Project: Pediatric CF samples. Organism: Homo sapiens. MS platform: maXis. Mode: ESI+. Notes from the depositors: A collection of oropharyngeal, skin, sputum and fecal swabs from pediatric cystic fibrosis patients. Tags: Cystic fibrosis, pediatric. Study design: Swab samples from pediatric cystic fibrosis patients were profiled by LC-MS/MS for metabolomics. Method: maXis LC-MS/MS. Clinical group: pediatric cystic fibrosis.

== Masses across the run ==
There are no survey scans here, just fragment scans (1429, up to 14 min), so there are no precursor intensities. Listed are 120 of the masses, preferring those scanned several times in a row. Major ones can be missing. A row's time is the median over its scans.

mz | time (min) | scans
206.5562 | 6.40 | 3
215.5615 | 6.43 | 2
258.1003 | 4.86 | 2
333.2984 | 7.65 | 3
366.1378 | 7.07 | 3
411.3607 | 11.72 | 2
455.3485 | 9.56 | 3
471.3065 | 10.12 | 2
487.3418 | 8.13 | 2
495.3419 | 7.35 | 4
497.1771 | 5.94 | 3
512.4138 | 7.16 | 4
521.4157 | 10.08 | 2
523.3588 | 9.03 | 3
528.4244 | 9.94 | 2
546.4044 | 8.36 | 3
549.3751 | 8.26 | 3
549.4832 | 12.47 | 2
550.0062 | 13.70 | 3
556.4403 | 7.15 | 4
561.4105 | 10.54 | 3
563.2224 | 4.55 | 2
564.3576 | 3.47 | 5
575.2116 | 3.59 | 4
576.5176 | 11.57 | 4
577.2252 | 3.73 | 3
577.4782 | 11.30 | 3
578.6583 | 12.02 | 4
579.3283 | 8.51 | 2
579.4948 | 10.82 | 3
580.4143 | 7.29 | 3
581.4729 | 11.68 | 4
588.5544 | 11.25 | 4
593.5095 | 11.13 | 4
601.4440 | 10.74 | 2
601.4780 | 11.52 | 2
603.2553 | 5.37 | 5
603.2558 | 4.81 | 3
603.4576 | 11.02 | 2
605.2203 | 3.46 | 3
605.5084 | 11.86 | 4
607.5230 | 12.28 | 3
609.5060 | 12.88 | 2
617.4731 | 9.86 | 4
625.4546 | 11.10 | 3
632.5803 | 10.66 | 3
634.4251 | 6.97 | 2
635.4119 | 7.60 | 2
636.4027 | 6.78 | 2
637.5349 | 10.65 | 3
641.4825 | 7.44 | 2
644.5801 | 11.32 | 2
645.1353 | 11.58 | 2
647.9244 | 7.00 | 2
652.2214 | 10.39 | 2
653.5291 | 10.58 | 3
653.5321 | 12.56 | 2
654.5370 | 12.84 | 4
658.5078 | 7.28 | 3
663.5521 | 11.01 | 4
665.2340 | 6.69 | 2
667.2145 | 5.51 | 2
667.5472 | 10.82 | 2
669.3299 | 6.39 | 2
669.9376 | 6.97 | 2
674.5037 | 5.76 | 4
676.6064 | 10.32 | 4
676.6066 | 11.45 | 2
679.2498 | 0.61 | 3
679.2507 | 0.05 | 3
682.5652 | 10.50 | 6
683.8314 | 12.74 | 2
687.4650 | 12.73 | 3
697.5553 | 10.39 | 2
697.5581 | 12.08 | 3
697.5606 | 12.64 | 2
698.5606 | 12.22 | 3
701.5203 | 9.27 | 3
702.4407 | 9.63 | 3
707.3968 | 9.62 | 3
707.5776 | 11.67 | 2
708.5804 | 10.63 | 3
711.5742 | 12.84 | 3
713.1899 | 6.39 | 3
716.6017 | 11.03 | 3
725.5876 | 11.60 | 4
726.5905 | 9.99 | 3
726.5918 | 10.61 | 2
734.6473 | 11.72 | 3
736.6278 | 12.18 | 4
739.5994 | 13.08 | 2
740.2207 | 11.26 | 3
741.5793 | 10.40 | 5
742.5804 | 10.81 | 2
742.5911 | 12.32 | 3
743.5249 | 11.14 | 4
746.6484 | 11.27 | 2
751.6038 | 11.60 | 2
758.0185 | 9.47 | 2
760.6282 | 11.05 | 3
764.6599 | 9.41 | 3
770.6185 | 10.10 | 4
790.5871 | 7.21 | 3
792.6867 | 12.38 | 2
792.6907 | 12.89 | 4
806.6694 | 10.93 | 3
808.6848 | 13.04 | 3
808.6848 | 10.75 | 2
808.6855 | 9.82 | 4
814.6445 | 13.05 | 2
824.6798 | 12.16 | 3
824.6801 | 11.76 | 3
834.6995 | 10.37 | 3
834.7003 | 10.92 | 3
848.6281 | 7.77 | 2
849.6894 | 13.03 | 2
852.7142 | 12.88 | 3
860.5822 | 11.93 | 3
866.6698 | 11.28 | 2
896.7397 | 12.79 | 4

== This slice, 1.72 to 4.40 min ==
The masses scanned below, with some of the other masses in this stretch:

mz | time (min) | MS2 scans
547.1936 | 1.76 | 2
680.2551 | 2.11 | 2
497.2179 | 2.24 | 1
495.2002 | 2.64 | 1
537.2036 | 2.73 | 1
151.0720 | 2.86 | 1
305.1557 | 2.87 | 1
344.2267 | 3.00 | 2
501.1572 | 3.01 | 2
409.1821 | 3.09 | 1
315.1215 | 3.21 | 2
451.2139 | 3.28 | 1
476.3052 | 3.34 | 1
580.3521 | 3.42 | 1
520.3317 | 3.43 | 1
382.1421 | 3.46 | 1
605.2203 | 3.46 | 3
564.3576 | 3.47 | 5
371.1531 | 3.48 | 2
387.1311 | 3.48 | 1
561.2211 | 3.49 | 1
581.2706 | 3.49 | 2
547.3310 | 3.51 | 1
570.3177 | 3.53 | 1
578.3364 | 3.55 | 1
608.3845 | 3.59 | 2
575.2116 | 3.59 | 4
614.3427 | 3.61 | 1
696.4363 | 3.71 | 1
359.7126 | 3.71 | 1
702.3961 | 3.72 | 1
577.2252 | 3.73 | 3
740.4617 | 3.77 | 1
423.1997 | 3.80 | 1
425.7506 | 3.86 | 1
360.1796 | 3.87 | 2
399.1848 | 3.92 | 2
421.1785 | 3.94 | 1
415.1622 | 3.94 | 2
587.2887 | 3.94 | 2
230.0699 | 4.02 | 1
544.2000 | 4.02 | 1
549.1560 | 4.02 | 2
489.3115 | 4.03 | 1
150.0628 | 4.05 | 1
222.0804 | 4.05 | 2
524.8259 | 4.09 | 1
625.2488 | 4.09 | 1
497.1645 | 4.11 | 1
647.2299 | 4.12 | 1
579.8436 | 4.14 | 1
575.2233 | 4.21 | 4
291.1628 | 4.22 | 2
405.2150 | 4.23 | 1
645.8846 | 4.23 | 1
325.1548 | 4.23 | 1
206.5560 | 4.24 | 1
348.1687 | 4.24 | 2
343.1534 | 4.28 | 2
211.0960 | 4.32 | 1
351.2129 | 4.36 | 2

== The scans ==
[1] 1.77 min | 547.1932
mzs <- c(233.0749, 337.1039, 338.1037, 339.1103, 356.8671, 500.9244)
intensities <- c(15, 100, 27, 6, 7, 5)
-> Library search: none. Formula candidates: C23H35N2O11S+ 0.22.

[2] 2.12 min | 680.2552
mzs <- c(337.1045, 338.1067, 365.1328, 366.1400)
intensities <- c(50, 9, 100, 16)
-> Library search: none. Formula candidates: C32H42NO15+ 0.11.

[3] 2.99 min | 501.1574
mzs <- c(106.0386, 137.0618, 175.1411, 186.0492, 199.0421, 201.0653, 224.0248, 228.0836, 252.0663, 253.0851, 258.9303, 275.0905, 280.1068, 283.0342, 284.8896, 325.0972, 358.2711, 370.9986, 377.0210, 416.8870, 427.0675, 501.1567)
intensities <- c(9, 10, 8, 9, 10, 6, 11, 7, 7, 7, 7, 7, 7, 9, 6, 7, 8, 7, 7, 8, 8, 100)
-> Tentative composition C20H30NaO13+. Another ion of the same compound would help confirm this.

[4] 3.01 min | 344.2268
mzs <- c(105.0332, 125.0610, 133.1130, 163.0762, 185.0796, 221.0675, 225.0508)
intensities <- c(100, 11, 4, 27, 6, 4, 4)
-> [M+NH4]+ of C14H30O8; best candidate, uncertain: heptaethylene glycol, OCCOCCOCCOCCOCCOCCOCCO. A better scan would help confirm this. (p = 0.55).
Ranked candidates for C14H30O8 [M+NH4]+: heptaethylene glycol, OCCOCCOCCOCCOCCOCCOCCO, p=0.55; other, p=0.45
Assigned peaks: 105.0332 C7H5O+; 185.0796 C9H13O4+

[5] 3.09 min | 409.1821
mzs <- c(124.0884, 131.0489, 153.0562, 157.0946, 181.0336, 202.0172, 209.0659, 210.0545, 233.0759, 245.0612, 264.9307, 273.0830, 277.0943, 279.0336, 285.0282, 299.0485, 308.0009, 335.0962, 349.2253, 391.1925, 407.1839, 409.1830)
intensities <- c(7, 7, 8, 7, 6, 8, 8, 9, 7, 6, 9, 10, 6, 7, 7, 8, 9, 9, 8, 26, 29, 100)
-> Tentative composition C19H30NaO8+. Another ion of the same compound would help confirm this.

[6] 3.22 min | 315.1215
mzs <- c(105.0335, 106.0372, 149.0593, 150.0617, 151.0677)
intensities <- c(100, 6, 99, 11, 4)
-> [M+H]+ of C18H18O5; best candidate, uncertain: Diethylene glycol dibenzoate, O=C(OCCOCCOC(=O)c1ccccc1)c1ccccc1. (p = 0.68). Class: Benzene and substituted derivatives. A better scan would help confirm this.
Ranked candidates for C18H18O5 [M+H]+: Diethylene glycol dibenzoate, O=C(OCCOCCOC(=O)c1ccccc1)c1ccccc1, p=0.68; other, p=0.32
Assigned peaks: 105.0335 C7H5O+; 149.0593 C9H9O2+

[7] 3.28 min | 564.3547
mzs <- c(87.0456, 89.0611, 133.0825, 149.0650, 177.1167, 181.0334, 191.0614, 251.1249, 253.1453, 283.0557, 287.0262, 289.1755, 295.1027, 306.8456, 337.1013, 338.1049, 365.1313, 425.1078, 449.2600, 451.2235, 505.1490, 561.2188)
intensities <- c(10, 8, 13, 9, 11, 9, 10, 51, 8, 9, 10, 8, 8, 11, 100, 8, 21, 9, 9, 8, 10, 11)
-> Tentative composition C24H54NO13+. A better scan would help confirm this. Much of the strong signal is not assigned to this ion.

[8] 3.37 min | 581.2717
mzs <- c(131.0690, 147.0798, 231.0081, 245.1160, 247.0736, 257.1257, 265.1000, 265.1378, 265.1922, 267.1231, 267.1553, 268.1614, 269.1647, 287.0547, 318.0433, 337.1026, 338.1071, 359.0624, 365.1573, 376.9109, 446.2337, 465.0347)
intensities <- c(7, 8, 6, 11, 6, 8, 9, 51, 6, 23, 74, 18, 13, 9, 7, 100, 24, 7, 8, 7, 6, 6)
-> Tentative composition C31H42NaO9+. A better scan would help confirm this. (p = 0.74).
Assigned peaks: 131.0690 C6H11O3+; 147.0798 C10H11O+; 245.1160 C15H17O3+; 247.0736 C17H11O2+; 265.1000 C21H13+; 267.1231 C14H19O5+; 267.1553 C13H24NaO4+; 287.0547 C15H11O6+; 337.1026 C18H18NaO5+

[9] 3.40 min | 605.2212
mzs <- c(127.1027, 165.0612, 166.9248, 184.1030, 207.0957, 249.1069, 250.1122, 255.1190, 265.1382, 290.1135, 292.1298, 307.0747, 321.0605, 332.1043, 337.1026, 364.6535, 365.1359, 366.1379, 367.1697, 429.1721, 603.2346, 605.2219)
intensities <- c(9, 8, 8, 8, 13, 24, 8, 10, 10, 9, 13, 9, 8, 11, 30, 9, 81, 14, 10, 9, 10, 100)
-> Tentatively Lyoniresinol 9'-glucoside, COc1cc(C2c3c(cc(OC)c(O)c3OC)CC(CO)C2COC2OC(CO)C(O)C(O)C2O)cc(OC)c1O or a related isomer (C28H38O13, [M+Na]+). A better scan would help confirm this. (p = 0.51).
Assigned peaks: 255.1190 C11H20NaO5+; 290.1135 C16H18O5+•; 292.1298 C16H20O5+•; 321.0605 C15H13O8+; 332.1043 C21H16O4+•; 337.1026 C18H18NaO5+; 365.1359 C20H22NaO5+; 605.2219 precursor

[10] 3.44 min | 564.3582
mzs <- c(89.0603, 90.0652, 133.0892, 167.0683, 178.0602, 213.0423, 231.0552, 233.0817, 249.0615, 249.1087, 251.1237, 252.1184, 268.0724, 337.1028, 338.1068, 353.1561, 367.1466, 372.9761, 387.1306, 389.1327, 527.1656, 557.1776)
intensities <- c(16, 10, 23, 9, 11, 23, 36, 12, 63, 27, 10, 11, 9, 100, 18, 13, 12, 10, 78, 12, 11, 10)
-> The ion is C24H54NO13+. A better scan would help confirm this. Much of the strong signal is not assigned to this ion.

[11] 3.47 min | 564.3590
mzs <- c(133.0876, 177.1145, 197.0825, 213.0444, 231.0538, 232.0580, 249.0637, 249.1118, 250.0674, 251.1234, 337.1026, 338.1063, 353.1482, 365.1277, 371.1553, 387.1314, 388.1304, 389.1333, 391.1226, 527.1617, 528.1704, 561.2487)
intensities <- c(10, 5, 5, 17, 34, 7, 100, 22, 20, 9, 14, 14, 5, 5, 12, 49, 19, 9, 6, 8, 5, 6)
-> Tentative composition C24H54NO13+. A better scan would help confirm this.

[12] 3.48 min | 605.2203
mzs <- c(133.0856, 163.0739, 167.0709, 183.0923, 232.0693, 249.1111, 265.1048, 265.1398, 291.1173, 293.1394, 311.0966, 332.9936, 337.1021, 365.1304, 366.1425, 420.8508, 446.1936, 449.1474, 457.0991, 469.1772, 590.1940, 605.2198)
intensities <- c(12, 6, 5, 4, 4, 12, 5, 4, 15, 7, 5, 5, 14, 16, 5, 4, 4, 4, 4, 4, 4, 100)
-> Tentative composition C28H38NaO13+. A better scan would help confirm this. (p = 0.79).
Assigned peaks: 133.0856 C6H13O3+; 163.0739 C10H11O2+; 232.0693 C11H13NaO4+•; 249.1111 C14H17O4+; 265.1048 C12H18NaO5+; 265.1398 C13H22NaO4+; 291.1173 C23H15+; 311.0966 C11H19O10+; 337.1021 C18H18NaO5+; 366.1425 C20H23NaO5+•; 446.1936 C24H30O8+•; 590.1940 C27H35NaO13+•; 605.2198 precursor

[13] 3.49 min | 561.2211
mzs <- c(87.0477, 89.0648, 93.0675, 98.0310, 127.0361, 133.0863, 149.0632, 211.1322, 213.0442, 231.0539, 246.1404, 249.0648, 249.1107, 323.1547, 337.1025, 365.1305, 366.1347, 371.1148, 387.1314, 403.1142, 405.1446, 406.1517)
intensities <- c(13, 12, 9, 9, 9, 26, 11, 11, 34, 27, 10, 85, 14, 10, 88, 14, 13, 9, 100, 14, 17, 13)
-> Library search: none. Formula candidates: C31H33N2O8+ 0.12. By mass alone: 133.0863 C6H13O3+. Commonly read as 133.0863 (polyethylene glycol unit), though other structures fit.

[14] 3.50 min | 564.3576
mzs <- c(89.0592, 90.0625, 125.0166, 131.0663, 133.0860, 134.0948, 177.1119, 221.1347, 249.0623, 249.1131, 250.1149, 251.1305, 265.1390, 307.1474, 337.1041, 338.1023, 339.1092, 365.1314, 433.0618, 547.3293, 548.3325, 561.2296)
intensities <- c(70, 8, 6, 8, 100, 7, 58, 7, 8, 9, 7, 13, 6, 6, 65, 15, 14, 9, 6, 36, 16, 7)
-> Likely dodecaethylene glycol, OCCOCCOCCOCCOCCOCCOCCOCCOCCOCCOCCOCCO (C24H50O13, [M+NH4]+). (p = 0.77). Class: Organooxygen compounds.
Ranked candidates for C24H50O13 [M+NH4]+: dodecaethylene glycol, OCCOCCOCCOCCOCCOCCOCCOCCOCCOCCOCCOCCO, p=0.77; other, p=0.23
Assigned peaks: 89.0592 C4H9O2+; 133.0860 C6H13O3+; 177.1119 C8H17O4+; 251.1305 C17H17NO+•; 547.3293 C24H51O13+

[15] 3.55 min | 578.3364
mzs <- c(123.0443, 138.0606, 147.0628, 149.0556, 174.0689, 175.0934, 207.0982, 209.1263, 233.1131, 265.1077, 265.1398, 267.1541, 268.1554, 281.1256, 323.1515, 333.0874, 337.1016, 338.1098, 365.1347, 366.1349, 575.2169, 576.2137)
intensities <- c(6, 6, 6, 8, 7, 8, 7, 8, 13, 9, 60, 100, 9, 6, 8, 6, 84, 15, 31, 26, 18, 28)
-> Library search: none. No confident formula. By mass alone: 123.0443 C7H7O2+.

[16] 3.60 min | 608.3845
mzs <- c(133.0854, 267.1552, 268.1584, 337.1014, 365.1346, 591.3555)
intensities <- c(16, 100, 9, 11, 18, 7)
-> Tentative composition C26H58NO14+. Much of the strong signal is not assigned to this ion.

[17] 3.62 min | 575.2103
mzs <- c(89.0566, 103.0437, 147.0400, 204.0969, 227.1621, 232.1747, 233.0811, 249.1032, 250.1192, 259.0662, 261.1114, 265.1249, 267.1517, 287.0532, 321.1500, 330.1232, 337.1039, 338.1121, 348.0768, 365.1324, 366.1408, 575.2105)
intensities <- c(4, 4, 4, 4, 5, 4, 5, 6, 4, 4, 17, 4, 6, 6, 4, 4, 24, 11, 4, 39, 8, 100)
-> Tentative composition C27H36NaO12+. A better scan would help confirm this. (p = 0.78).
Assigned peaks: 227.1621 C11H24NaO3+; 233.0811 C13H13O4+; 259.0662 C7H15O10+; 261.1114 C15H17O4+; 321.1500 C12H26NaO8+; 337.1039 C18H18NaO5+; 338.1121 C18H19NaO5+•; 366.1408 C20H23NaO5+•; 575.2105 precursor

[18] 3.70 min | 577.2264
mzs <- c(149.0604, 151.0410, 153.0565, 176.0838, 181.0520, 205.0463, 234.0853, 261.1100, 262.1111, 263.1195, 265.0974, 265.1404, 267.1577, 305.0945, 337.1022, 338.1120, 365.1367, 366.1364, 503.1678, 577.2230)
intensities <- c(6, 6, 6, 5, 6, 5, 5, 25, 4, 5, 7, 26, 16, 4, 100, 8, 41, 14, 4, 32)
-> Tentative composition C27H38NaO12+. Another ion of the same compound would help confirm this. (p = 0.54).
Assigned peaks: 205.0463 C9H10NaO4+; 261.1100 C13H18NaO4+; 265.1404 C13H22NaO4+; 267.1577 C15H23O4+; 305.0945 C23H13O+; 337.1022 C18H18NaO5+; 365.1367 C20H22NaO5+; 577.2230 precursor

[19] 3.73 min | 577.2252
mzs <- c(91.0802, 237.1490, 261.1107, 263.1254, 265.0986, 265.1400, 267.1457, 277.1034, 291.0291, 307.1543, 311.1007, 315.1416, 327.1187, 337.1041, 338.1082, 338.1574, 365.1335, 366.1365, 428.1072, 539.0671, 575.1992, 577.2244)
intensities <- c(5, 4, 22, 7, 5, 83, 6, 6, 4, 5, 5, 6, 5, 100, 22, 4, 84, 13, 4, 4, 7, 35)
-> Tentative composition C27H38NaO12+. Another ion of the same compound would help confirm this. (p = 0.52).
Assigned peaks: 237.1490 C14H21O3+; 261.1107 C15H17O4+; 263.1254 C13H20NaO4+; 265.1400 C13H22NaO4+; 277.1034 C13H18NaO5+; 307.1543 C17H23O5+; 327.1187 C17H20NaO5+; 337.1041 C18H18NaO5+; 365.1335 C20H22NaO5+; 577.2244 precursor

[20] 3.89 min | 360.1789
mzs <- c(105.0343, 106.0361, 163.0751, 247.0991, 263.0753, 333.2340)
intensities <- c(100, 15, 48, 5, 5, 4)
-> Tentative composition C20H26NO5+.

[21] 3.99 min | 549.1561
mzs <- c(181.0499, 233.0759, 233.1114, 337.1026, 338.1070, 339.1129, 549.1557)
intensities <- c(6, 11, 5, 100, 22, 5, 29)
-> Tentatively COc1cc(C(=O)OCC2OC(Oc3cc(OC)c(OC)c(OC)c3)C(O)C(O)C2O)cc(OC)c1O or a related isomer (C24H30O13, [M+Na]+). Another ion of the same compound would help confirm this. (p = 0.52).
Assigned peaks: 181.0499 C9H9O4+; 337.1026 C18H18NaO5+; 549.1557 precursor

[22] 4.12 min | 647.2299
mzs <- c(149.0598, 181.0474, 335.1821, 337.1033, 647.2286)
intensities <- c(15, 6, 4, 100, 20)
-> C30H40NaO14+; most likely C30H40O14 as [M+Na]+. No structure assigned. Another ion of the same compound would help confirm this. (p = 0.75).
Assigned peaks: 149.0598 C9H9O2+; 181.0474 C7H10NaO4+; 335.1821 C17H28NaO5+; 337.1033 C18H18NaO5+; 647.2286 precursor

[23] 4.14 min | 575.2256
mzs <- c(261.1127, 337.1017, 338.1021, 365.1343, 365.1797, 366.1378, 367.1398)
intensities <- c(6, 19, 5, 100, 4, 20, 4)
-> Tentative composition C31H36NaO9+. A better scan would help confirm this. (p = 0.61).
Assigned peaks: 261.1127 C15H17O4+; 365.1343 C20H22NaO5+; 365.1797 C16H29O9+

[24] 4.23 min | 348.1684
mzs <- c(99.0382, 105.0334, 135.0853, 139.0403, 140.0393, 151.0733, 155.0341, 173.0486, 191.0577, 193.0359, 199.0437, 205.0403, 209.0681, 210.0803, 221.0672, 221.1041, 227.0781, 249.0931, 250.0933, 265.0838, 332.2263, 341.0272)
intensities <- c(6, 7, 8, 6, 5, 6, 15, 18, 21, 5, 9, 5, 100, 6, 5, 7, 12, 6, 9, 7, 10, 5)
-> Tentative composition C21H22N3O2+. A better scan would help confirm this. Much of the strong signal is not assigned to this ion.

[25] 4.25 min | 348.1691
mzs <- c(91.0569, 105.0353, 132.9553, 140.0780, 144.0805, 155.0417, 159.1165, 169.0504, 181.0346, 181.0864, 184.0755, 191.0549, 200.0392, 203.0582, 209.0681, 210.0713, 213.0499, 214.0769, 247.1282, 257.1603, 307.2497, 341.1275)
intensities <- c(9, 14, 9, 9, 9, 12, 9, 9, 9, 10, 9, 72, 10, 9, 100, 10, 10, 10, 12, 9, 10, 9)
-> Tentative composition C21H22N3O2+. A better scan would help confirm this. Much of the strong signal is not assigned to this ion.

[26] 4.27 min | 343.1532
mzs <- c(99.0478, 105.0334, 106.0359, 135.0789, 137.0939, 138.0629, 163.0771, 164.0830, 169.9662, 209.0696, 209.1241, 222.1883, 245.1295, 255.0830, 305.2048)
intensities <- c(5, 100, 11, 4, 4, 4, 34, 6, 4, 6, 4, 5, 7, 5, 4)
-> Tentatively Di(propylene glycol) dibenzoate, CC(COCC(C)OC(=O)c1ccccc1)OC(=O)c1ccccc1 or a related isomer (C20H22O5, [M+H]+). (p = 0.57).
Ranked candidates for C20H22O5 [M+H]+: Di(propylene glycol) dibenzoate, CC(COCC(C)OC(=O)c1ccccc1)OC(=O)c1ccccc1, p=0.43; 2-(2-benzoyloxypropoxy)propyl benzoate, CC(COC(=O)c1ccccc1)OCC(C)OC(=O)c1ccccc1, p=0.07; 3-(2-benzoyloxypropoxy)propyl benzoate, CC(COCCCOC(=O)c1ccccc1)OC(=O)c1ccccc1, p=0.03; other, p=0.47
Assigned peaks: 105.0334 C7H5O+

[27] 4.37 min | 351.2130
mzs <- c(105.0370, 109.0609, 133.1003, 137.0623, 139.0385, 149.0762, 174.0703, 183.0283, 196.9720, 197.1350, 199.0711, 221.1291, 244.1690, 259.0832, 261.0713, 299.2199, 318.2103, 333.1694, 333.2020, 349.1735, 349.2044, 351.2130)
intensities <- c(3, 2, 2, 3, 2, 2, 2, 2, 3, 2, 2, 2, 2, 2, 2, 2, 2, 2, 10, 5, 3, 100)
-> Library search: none. No confident formula. Losses from the precursor: H2O to 333.2020. By mass alone: 139.0385 C7H7O3+, 133.1003 C10H13+.

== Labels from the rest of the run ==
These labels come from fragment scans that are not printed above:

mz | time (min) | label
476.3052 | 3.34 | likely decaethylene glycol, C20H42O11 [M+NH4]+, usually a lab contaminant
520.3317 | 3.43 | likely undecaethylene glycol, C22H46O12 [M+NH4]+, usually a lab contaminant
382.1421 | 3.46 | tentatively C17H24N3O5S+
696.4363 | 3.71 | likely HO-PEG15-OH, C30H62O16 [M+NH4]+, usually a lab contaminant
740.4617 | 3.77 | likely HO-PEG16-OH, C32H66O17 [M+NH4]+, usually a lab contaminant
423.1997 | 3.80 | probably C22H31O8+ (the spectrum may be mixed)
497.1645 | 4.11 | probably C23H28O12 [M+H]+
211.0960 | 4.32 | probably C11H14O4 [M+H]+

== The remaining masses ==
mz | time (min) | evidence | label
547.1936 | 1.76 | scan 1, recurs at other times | no label (perhaps background, or a peak's tail)
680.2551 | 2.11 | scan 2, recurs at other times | no label (perhaps background, or a peak's tail)
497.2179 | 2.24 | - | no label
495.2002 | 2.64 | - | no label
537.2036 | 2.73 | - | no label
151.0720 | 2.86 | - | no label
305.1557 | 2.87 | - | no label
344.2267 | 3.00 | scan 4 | tentatively heptaethylene glycol, C14H30O8 [M+NH4]+, usually a lab contaminant
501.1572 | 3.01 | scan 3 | tentatively C20H30NaO13+
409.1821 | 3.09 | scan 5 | tentatively C19H30NaO8+
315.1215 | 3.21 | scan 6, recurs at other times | tentatively Diethylene glycol dibenzoate, C18H18O5 [M+H]+, usually a lab contaminant (perhaps background, or a peak's tail)
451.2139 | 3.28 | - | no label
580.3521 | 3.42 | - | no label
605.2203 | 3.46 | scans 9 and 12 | tentatively Lyoniresinol 9'-glucoside or an isomer, C28H38O13 [M+Na]+
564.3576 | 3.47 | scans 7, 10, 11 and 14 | likely dodecaethylene glycol, C24H50O13 [M+NH4]+, usually a lab contaminant
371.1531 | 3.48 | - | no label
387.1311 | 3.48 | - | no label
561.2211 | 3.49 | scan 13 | no label
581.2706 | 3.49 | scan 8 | tentatively C31H42NaO9+
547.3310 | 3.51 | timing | probably [M+H]+ of the molecule that gives 564.3576 (likely dodecaethylene glycol), usually a lab contaminant
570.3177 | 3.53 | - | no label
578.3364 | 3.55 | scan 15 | no label
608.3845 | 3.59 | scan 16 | tentatively C26H58NO14+ (the spectrum may be mixed)
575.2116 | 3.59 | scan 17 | tentatively C27H36NaO12+
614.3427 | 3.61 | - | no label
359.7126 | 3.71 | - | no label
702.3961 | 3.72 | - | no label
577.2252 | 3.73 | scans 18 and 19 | tentatively C27H38NaO12+
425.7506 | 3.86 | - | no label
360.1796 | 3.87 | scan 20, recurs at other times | tentatively C20H26NO5+ (perhaps background, or a peak's tail)
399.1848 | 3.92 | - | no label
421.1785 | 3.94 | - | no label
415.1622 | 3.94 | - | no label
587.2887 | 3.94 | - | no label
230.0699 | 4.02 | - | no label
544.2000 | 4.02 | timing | probably [M+NH4]+ of the molecule that gives 549.1560 (C24H30O13)
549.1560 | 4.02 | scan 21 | tentatively COc1cc(C(=O)OCC2OC(Oc3cc(OC)c(OC)c(OC)c3)C(O)C(O)C2O)cc(OC)c1O or an isomer, C24H30O13 [M+Na]+
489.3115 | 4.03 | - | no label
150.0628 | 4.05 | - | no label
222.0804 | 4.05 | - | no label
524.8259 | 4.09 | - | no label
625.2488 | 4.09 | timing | probably [M+H]+ of the molecule that gives 647.2299 (C30H40O14)
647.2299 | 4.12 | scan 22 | probably C30H40O14 [M+Na]+
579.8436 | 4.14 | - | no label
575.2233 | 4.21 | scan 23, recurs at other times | tentatively C31H36NaO9+ (perhaps background, or a peak's tail)
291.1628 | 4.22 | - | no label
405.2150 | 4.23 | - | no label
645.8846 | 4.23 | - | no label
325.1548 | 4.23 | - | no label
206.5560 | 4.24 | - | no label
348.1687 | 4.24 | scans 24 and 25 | tentatively C21H22N3O2+ (the spectrum may be mixed)
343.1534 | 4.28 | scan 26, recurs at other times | tentatively Di(propylene glycol) dibenzoate or an isomer, C20H22O5 [M+H]+, usually a lab contaminant (perhaps background, or a peak's tail)
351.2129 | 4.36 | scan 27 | no label

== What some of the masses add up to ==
- At 3.47 min, 2 masses probably come from one molecule, likely dodecaethylene glycol (C24H50O13), usually a lab contaminant: 564.3576 [M+NH4]+ and 547.3310 [M+H]+.
- At 4.02 min, 2 masses probably come from one molecule, tentatively COc1cc(C(=O)OCC2OC(Oc3cc(OC)c(OC)c(OC)c3)C(O)C(O)C2O)cc(OC)c1O or an isomer (C24H30O13): 549.1560 [M+Na]+ and 544.2000 [M+NH4]+.
- At 4.12 min, 2 masses probably come from one molecule, C30H40O14: 647.2299 [M+Na]+ and 625.2488 [M+H]+.